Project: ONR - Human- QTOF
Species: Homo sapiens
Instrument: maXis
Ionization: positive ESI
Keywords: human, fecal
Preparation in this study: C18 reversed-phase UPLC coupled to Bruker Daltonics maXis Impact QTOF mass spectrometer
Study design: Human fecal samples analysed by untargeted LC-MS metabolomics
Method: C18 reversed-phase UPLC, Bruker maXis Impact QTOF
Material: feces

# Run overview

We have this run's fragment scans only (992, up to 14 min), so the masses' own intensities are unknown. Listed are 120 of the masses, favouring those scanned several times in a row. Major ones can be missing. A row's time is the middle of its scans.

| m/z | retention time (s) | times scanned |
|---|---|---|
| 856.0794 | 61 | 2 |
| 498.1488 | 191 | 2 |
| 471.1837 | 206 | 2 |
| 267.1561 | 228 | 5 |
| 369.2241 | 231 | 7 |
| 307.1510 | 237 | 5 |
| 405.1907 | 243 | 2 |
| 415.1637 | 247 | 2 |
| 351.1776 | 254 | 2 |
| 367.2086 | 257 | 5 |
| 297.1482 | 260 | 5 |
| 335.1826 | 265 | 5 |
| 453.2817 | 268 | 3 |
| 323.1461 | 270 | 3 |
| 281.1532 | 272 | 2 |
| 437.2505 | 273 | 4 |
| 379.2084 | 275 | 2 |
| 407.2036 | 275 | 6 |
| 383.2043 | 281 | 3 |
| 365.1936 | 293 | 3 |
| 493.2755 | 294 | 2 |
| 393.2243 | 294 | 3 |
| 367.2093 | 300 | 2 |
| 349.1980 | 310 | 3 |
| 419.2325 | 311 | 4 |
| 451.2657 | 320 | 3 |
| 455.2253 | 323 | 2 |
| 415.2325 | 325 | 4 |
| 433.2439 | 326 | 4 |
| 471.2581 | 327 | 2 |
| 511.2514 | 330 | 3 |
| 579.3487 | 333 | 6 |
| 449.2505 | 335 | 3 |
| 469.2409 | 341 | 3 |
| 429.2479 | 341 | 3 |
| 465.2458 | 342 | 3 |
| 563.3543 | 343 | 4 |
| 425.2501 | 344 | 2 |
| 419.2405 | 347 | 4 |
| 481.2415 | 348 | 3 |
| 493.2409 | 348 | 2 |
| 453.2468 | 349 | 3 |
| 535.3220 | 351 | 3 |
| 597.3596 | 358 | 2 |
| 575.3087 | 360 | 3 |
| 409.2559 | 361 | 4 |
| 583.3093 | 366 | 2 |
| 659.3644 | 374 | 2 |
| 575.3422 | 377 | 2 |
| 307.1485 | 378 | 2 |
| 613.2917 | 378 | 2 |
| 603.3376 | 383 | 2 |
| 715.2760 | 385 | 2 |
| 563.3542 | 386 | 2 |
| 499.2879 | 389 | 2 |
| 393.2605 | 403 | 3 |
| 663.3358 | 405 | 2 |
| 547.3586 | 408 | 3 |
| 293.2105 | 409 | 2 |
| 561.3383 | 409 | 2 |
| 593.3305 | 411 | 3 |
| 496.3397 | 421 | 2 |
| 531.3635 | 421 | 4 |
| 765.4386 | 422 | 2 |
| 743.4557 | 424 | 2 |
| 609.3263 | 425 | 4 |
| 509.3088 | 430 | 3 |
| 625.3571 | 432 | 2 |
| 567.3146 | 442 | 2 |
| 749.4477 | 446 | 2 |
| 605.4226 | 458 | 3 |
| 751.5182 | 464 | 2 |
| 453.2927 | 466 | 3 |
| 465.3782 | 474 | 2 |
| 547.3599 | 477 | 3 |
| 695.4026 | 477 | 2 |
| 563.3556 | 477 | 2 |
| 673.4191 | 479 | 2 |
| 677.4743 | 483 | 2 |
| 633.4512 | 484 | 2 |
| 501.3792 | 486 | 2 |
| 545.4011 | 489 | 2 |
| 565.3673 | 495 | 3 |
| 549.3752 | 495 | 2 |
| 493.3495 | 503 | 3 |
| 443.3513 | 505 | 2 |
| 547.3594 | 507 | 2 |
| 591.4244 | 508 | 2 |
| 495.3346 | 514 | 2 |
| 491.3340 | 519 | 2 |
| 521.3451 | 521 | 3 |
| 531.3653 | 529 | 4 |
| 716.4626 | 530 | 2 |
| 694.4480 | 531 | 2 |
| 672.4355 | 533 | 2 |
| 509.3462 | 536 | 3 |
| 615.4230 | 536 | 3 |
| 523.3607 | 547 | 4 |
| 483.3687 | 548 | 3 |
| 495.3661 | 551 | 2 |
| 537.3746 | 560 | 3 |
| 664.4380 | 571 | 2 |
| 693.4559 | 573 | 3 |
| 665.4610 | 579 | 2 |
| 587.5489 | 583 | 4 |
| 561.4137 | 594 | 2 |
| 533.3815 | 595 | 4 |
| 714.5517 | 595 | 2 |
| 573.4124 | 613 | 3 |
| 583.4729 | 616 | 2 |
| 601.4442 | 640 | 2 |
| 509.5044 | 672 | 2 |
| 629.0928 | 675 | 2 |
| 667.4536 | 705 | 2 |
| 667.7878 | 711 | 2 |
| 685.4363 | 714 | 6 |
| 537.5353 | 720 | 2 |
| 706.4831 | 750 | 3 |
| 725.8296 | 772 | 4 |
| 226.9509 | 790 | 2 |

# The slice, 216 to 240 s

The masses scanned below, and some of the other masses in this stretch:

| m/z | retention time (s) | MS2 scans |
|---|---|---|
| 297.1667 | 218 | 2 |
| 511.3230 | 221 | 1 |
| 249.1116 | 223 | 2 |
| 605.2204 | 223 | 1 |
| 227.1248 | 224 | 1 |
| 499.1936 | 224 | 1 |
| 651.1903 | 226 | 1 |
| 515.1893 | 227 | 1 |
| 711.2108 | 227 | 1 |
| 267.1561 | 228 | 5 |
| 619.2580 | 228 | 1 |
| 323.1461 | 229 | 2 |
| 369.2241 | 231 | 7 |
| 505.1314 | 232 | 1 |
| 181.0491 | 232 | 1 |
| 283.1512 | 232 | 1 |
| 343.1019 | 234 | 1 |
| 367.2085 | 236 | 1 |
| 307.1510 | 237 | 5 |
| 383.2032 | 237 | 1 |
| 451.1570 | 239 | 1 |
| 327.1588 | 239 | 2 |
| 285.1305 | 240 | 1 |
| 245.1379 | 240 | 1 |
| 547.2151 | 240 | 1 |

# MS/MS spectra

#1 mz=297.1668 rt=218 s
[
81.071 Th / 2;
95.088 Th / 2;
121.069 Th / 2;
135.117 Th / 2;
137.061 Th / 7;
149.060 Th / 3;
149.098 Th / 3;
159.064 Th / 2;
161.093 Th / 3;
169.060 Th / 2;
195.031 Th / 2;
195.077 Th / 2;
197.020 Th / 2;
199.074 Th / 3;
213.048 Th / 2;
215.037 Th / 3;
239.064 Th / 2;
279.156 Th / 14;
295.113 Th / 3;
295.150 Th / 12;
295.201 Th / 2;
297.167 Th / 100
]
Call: Tentative composition C14H26NaO5+.

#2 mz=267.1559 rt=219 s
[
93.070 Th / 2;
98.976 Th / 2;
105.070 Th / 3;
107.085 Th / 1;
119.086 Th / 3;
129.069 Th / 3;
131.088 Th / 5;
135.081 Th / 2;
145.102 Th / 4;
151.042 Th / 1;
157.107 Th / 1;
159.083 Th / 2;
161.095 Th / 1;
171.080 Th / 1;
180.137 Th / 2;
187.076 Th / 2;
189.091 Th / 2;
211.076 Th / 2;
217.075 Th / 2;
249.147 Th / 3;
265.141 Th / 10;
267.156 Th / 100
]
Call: Tentative composition C13H24NaO4+. This scan alone may not settle the call.

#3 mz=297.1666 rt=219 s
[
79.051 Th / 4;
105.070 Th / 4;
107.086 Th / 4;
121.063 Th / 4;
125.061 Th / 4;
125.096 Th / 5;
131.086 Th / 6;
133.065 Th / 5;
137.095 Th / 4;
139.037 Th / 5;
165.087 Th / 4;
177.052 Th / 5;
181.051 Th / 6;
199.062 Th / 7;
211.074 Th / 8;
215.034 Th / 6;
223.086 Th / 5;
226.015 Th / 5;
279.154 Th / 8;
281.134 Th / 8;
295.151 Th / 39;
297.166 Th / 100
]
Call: By mass alone: 131.086 C10H11+, 125.096 C8H13O+, 107.086 C8H11+, 105.070 C8H9+. Formula candidates: C14H26NaO5+, score 0.19. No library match.

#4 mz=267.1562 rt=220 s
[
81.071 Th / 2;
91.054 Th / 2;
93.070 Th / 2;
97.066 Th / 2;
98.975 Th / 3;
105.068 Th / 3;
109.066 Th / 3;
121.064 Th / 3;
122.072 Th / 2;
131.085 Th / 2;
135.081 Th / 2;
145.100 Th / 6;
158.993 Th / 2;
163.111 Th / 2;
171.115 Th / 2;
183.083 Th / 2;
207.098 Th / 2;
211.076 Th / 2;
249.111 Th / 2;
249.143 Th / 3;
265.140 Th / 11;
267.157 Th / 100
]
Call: By mass alone: 81.071 C6H9+. No formula scored well. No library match.

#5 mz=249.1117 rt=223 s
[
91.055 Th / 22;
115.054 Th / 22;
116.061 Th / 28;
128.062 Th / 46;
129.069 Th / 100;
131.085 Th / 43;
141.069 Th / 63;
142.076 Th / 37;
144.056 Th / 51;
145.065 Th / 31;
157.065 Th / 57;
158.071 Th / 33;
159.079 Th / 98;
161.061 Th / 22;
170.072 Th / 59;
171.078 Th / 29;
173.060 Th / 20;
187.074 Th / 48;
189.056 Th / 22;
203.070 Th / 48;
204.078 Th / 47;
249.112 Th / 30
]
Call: Composition C14H17O4+; not identified further. Estimated probability 1.00.
Peak formulas, by exact mass: 91.055 = C7H7+ | 115.054 = C9H7+ | 116.061 = C9H8+• | 128.062 = C10H8+• | 129.069 = C10H9+ | 131.085 = C10H11+ | 141.069 = C11H9+ | 144.056 = C10H8O+• | 145.065 = C10H9O+ | 157.065 = C11H9O+ (loss of C3H8O3) | 170.072 = C12H10O+• | 173.060 = C11H9O2+ (loss of C3H8O2) | 203.070 = C12H11O3+ (loss of C2H6O) | 204.078 = C12H12O3+• | 249.112 = precursor

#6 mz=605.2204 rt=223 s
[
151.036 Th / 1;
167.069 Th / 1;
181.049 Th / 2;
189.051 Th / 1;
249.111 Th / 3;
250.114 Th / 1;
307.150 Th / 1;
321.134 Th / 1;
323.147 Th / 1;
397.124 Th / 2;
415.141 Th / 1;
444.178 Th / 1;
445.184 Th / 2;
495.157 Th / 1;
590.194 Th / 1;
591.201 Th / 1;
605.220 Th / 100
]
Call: [M+Na]+ of C28H38O13; probably Lyoniresinol 9'-glucoside, COc1cc(C2c3c(cc(OC)c(O)c3OC)CC(CO)C2COC2OC(CO)C(O)C(O)C2O)cc(OC)c1O or a near isomer. Estimated probability 0.71. Class: Lignan glycosides.
Peak formulas, by exact mass: 151.036 = C6H8NaO3+ | 167.069 = C7H12NaO3+ | 181.049 = C9H9O4+ | 249.111 = C14H17O4+ | 307.150 = C15H24NaO5+ | 321.134 = C17H21O6+ | 323.147 = C15H24NaO6+ | 415.141 = C13H28NaO13+ | 444.178 = C24H28O8+• | 605.220 = precursor

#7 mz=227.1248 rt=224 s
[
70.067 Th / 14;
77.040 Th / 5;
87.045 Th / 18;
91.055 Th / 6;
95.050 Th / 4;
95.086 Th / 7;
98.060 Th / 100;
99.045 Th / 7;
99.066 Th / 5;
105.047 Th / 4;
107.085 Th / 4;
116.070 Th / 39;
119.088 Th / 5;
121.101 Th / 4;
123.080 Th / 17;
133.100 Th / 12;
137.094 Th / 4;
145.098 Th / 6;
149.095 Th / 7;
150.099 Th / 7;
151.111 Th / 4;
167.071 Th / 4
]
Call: By mass alone: 99.066 C3H7N4+. Formula candidates: C8H15N6O2+, score 0.17. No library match.

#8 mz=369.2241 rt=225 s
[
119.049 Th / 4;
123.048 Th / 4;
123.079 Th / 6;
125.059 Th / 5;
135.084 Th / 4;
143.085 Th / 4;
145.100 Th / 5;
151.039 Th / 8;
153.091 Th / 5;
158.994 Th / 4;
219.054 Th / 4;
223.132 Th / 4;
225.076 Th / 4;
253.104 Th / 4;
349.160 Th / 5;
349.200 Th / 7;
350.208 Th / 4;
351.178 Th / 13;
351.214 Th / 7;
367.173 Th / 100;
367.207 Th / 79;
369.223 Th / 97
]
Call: Tentative composition C18H34NaO6+. This scan alone may not settle the call.

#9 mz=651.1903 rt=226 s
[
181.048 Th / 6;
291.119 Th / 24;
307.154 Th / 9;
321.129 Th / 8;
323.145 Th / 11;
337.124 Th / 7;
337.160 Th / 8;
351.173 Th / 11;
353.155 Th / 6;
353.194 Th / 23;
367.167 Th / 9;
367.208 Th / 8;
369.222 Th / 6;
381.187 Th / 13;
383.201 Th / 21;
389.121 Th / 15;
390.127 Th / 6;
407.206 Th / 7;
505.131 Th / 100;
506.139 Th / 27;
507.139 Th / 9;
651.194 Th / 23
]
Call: Likely formula C28H36O16 ([M+Na]+, ion C28H36NaO16+). Estimated probability 0.89. Class: Tannins. This scan alone may not settle the call.
Peak formulas, by exact mass: 181.048 = C7H10NaO4+ | 307.154 = C17H23O5+ | 323.145 = C15H24NaO6+ | 353.155 = C16H26NaO7+ | 353.194 = C17H30NaO6+ | 367.167 = C26H23O2+ | 381.187 = C18H30NaO7+ | 407.206 = C22H31O7+ | 505.131 = C22H26NaO12+ | 506.139 = C22H27NaO12+• | 651.194 = precursor
Possible structures for C28H36O16 [M+Na]+ (probability): COc1cc(OC2OC(COC(=O)c3cc(OC)c(OC4OC(C)C(O)C(O)C4O)c(OC)c3)C(O)C(O)C2O)ccc1O 0.07 | COc1cc(OC2OC(COC(=O)c3cc(OC)c(O)c(OC)c3)C(O)C(O)C2O)ccc1OC1OC(C)C(O)C(O)C1O (in silico) 0.04 | COc1cc(O)ccc1OC1OC(COC(=O)c2cc(OC)c(OC3OC(C)C(O)C(O)C3O)c(OC)c2)C(O)C(O)C1O (in silico) 0.03 | none of these 0.86

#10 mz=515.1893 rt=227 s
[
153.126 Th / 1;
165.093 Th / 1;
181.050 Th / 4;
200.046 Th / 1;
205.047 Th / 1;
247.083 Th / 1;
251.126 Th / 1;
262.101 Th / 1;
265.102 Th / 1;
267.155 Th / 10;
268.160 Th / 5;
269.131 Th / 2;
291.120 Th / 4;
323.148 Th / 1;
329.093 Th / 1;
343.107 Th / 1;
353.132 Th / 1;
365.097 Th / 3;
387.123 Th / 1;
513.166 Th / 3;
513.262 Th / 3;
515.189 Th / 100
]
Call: Tentative composition C25H32NaO10+. This scan alone may not settle the call.

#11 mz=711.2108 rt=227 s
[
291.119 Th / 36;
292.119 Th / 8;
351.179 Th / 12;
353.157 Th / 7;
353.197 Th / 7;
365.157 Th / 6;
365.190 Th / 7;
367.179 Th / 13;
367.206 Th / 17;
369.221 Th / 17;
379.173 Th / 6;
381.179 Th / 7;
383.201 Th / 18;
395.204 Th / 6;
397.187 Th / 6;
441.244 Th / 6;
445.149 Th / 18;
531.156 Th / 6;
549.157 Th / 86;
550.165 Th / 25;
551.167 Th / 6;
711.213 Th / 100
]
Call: Tentative composition C30H40NaO18+. This scan alone may not settle the call. Estimated probability 0.71.
Peak formulas, by exact mass: 291.119 = C14H20NaO5+ | 353.157 = C16H26NaO7+ | 365.157 = C17H26NaO7+ | 365.190 = C27H25O+ | 367.206 = C27H27O+ | 369.221 = C27H29O+ | 379.173 = C18H28NaO7+ | 383.201 = C27H27O2+ | 395.204 = C19H32NaO7+ | 397.187 = C20H29O8+ | 445.149 = C23H25O9+ | 531.156 = C19H31O17+ | 549.157 = C24H30NaO13+ | 550.165 = C24H31NaO13+• | 711.213 = precursor

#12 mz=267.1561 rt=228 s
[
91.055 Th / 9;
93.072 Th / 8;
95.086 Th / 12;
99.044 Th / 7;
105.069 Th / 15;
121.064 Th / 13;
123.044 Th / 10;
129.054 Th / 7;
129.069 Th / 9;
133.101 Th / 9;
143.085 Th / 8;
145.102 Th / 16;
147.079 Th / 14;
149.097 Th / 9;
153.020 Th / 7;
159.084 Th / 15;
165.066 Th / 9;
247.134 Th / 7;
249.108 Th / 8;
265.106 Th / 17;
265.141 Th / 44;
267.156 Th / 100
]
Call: Tentative composition C13H24NaO4+. This scan alone may not settle the call.

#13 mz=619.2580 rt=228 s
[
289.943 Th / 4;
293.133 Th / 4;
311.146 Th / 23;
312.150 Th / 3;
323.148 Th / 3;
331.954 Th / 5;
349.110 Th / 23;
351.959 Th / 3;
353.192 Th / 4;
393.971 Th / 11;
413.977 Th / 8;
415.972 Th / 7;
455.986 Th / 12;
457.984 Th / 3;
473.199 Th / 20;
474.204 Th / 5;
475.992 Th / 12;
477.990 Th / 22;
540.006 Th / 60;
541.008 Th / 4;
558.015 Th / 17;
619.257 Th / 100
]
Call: Tentative composition C26H44NaO15+.

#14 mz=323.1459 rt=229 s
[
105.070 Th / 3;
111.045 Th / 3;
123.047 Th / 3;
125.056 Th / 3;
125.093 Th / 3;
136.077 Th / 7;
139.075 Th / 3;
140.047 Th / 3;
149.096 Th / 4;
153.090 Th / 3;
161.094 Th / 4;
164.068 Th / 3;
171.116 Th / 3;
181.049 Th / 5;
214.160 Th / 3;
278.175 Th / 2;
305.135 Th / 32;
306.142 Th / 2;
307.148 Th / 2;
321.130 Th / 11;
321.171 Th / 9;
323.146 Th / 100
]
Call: Tentative composition C15H24NaO6+. Estimated probability 0.79.
Peak formulas, by exact mass: 105.070 = C8H9+ | 111.045 = C6H7O2+ | 125.093 = C6H14NaO+ | 139.075 = C8H11O2+ | 149.096 = C10H13O+ | 153.090 = C9H13O2+ | 161.094 = C9H14NaO+ | 181.049 = C9H9O4+ | 305.135 = C15H22NaO5+ (loss of H2O) | 323.146 = precursor

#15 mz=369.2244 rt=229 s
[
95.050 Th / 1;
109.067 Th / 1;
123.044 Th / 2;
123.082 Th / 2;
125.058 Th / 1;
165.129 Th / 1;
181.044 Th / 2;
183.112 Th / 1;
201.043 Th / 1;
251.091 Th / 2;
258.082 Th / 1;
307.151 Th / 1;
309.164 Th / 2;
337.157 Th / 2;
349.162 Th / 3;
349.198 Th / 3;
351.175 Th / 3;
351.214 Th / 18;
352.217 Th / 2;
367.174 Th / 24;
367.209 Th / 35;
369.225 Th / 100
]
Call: Likely formula C18H34O6 ([M+Na]+, ion C18H34NaO6+).

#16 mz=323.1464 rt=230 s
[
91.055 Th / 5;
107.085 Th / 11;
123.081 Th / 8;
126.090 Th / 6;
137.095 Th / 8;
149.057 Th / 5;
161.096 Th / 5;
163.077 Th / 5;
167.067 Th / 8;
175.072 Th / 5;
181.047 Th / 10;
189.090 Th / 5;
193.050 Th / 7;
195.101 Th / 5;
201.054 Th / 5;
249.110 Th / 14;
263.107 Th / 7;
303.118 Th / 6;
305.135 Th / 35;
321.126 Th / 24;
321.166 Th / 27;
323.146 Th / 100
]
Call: Tentative composition C15H24NaO6+. Estimated probability 0.86.
Peak formulas, by exact mass: 91.055 = C7H7+ | 107.085 = C8H11+ | 123.081 = C8H11O+ | 137.095 = C9H13O+ | 149.057 = C7H10NaO2+ | 161.096 = C11H13O+ | 167.067 = C7H12NaO3+ | 175.072 = C9H12NaO2+ | 181.047 = C7H10NaO4+ | 189.090 = C12H13O2+ | 195.101 = C11H15O3+ | 249.110 = C12H18NaO4+ (loss of C3H6O2) | 305.135 = C15H22NaO5+ (loss of H2O) | 323.146 = precursor

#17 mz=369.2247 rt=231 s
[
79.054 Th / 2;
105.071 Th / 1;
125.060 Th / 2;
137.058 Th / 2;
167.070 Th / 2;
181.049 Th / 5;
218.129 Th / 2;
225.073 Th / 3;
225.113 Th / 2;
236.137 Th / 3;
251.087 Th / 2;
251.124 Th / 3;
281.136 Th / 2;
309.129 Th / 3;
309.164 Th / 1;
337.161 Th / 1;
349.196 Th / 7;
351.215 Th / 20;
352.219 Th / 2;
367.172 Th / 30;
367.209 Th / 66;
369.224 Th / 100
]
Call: Likely formula C18H34O6 ([M+Na]+, ion C18H34NaO6+).

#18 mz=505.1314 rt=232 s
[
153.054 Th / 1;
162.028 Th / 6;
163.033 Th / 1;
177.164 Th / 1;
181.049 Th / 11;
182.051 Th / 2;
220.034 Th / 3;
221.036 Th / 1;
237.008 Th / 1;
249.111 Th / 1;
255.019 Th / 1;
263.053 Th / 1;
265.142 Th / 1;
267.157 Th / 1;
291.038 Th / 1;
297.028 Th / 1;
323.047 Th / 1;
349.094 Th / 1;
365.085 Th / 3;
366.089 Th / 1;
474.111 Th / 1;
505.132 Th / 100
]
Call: Likely formula C22H26O12 ([M+Na]+, ion C22H26NaO12+). Estimated probability 0.98. Class: Tannins.
Peak formulas, by exact mass: 153.054 = C8H9O3+ | 162.028 = C7H7NaO3+• | 177.164 = C13H21+ | 181.049 = C9H9O4+ | 220.034 = C9H9NaO5+• | 249.111 = C14H17O4+ | 263.053 = C11H12NaO6+ | 365.085 = C15H18NaO9+ | 505.132 = precursor
Possible structures for C22H26O12 [M+Na]+ (probability): COc1cc(OC2OC(COC(=O)c3cc(OC)c(O)c(OC)c3)C(O)C(O)C2O)ccc1O 0.24 | 4-Hydroxy-2-methoxyphenol 1-O-(6-O-syringoyl)glucoside, COc1cc(O)ccc1OC1OC(COC(=O)c2cc(OC)c(O)c(OC)c2)C(O)C(O)C1O 0.22 | none of these 0.54

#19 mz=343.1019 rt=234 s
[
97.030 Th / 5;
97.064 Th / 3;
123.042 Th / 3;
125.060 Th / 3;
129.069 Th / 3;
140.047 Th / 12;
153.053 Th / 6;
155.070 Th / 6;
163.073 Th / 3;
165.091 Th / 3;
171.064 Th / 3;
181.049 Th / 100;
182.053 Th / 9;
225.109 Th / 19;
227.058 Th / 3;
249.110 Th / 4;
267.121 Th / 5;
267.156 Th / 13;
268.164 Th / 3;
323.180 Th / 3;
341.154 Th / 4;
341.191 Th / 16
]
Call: [M+H-H2O]+ of C15H20O10; a weak lead is COc1cc(C(=O)OCC2OC(O)C(O)C(O)C2O)cc(OC)c1O or something close to it. This scan alone may not settle the call. Estimated probability 0.51.
Peak formulas, by exact mass: 140.047 = C7H8O3+• | 155.070 = C8H11O3+ | 181.049 = C9H9O4+
Possible structures for C15H20O10 [M+H-H2O]+ (probability): COc1cc(C(=O)OCC2OC(O)C(O)C(O)C2O)cc(OC)c1O 0.34 | Benzoic acid + 1O, 2MeO, O-Hex, COc1cc(C(=O)OC2OC(CO)C(O)C(O)C2O)cc(OC)c1O 0.05 | none of these 0.61

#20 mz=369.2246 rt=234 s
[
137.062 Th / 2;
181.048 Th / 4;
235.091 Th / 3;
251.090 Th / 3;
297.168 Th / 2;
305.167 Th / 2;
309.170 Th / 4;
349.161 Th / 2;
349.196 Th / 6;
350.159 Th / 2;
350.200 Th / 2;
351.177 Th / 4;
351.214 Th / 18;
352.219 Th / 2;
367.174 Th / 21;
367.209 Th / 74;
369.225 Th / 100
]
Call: Likely formula C18H34O6 ([M+Na]+, ion C18H34NaO6+).

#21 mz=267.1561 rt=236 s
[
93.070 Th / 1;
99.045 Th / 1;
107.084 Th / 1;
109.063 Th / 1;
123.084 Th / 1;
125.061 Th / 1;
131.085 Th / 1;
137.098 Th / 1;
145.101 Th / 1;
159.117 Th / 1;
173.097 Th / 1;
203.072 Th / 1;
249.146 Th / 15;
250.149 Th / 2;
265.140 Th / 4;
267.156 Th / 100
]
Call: [M+Na]+ of C13H24O4; a weak lead is Brassylic acid, O=C(O)CCCCCCCCCCCC(=O)O or something close to it. Estimated probability 0.53.
Peak formulas, by exact mass: 93.070 = C7H9+ | 99.045 = C5H7O2+ | 109.063 = C5H10NaO+ | 131.085 = C10H11+ | 145.101 = C11H13+ | 249.146 = C13H22NaO3+ (loss of H2O) | 267.156 = precursor
Possible structures for C13H24O4 [M+Na]+ (probability): Brassylic acid, O=C(O)CCCCCCCCCCCC(=O)O 0.39 | 7-Megastigmene-3,5,6,9-tetraol, CC(O)C=CC1(O)C(C)(C)CC(O)CC1(C)O 0.03 | none of these 0.58

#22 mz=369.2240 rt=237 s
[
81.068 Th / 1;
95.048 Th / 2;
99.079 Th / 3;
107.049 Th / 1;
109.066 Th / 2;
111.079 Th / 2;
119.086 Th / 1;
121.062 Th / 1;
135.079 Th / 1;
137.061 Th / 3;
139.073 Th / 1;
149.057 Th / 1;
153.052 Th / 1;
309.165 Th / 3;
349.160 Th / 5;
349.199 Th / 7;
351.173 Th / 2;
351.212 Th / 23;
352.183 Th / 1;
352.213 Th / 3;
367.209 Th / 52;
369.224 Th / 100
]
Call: Likely formula C18H34O6 ([M+Na]+, ion C18H34NaO6+).

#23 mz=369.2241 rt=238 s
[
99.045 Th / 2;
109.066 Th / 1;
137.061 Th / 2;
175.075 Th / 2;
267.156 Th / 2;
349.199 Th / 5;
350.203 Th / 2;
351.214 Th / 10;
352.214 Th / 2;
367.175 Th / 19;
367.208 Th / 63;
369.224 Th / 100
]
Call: Likely formula C18H34O6 ([M+Na]+, ion C18H34NaO6+).

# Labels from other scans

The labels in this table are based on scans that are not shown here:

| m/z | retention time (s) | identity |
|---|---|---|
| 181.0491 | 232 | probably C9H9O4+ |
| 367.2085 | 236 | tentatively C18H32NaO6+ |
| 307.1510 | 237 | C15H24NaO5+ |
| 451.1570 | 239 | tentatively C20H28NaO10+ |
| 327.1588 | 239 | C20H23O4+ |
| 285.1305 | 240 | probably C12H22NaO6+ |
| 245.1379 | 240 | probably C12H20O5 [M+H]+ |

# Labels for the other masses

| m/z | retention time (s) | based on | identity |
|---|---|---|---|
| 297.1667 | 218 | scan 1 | tentatively C14H26NaO5+ |
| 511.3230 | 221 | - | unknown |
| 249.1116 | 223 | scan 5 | C14H17O4+ |
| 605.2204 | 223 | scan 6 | likely Lyoniresinol 9'-glucoside or an isomer, C28H38O13 [M+Na]+ |
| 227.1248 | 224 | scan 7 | unknown |
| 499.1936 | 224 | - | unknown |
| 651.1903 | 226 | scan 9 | probably C28H36O16 [M+Na]+ |
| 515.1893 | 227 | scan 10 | tentatively C25H32NaO10+ |
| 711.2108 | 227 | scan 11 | tentatively C30H40NaO18+ |
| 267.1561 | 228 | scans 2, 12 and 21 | tentatively Brassylic acid or an isomer, C13H24O4 [M+Na]+, usually a lab contaminant |
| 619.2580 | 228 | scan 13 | tentatively C26H44NaO15+ |
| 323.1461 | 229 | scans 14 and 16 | tentatively C15H24NaO6+ |
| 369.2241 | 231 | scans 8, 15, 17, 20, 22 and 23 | probably C18H34O6 [M+Na]+ |
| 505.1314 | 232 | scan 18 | probably C22H26O12 [M+Na]+ |
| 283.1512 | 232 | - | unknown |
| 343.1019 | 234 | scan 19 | tentatively COc1cc(C(=O)OCC2OC(O)C(O)C(O)C2O)cc(OC)c1O or an isomer, C15H20O10 [M+H-H2O]+ |
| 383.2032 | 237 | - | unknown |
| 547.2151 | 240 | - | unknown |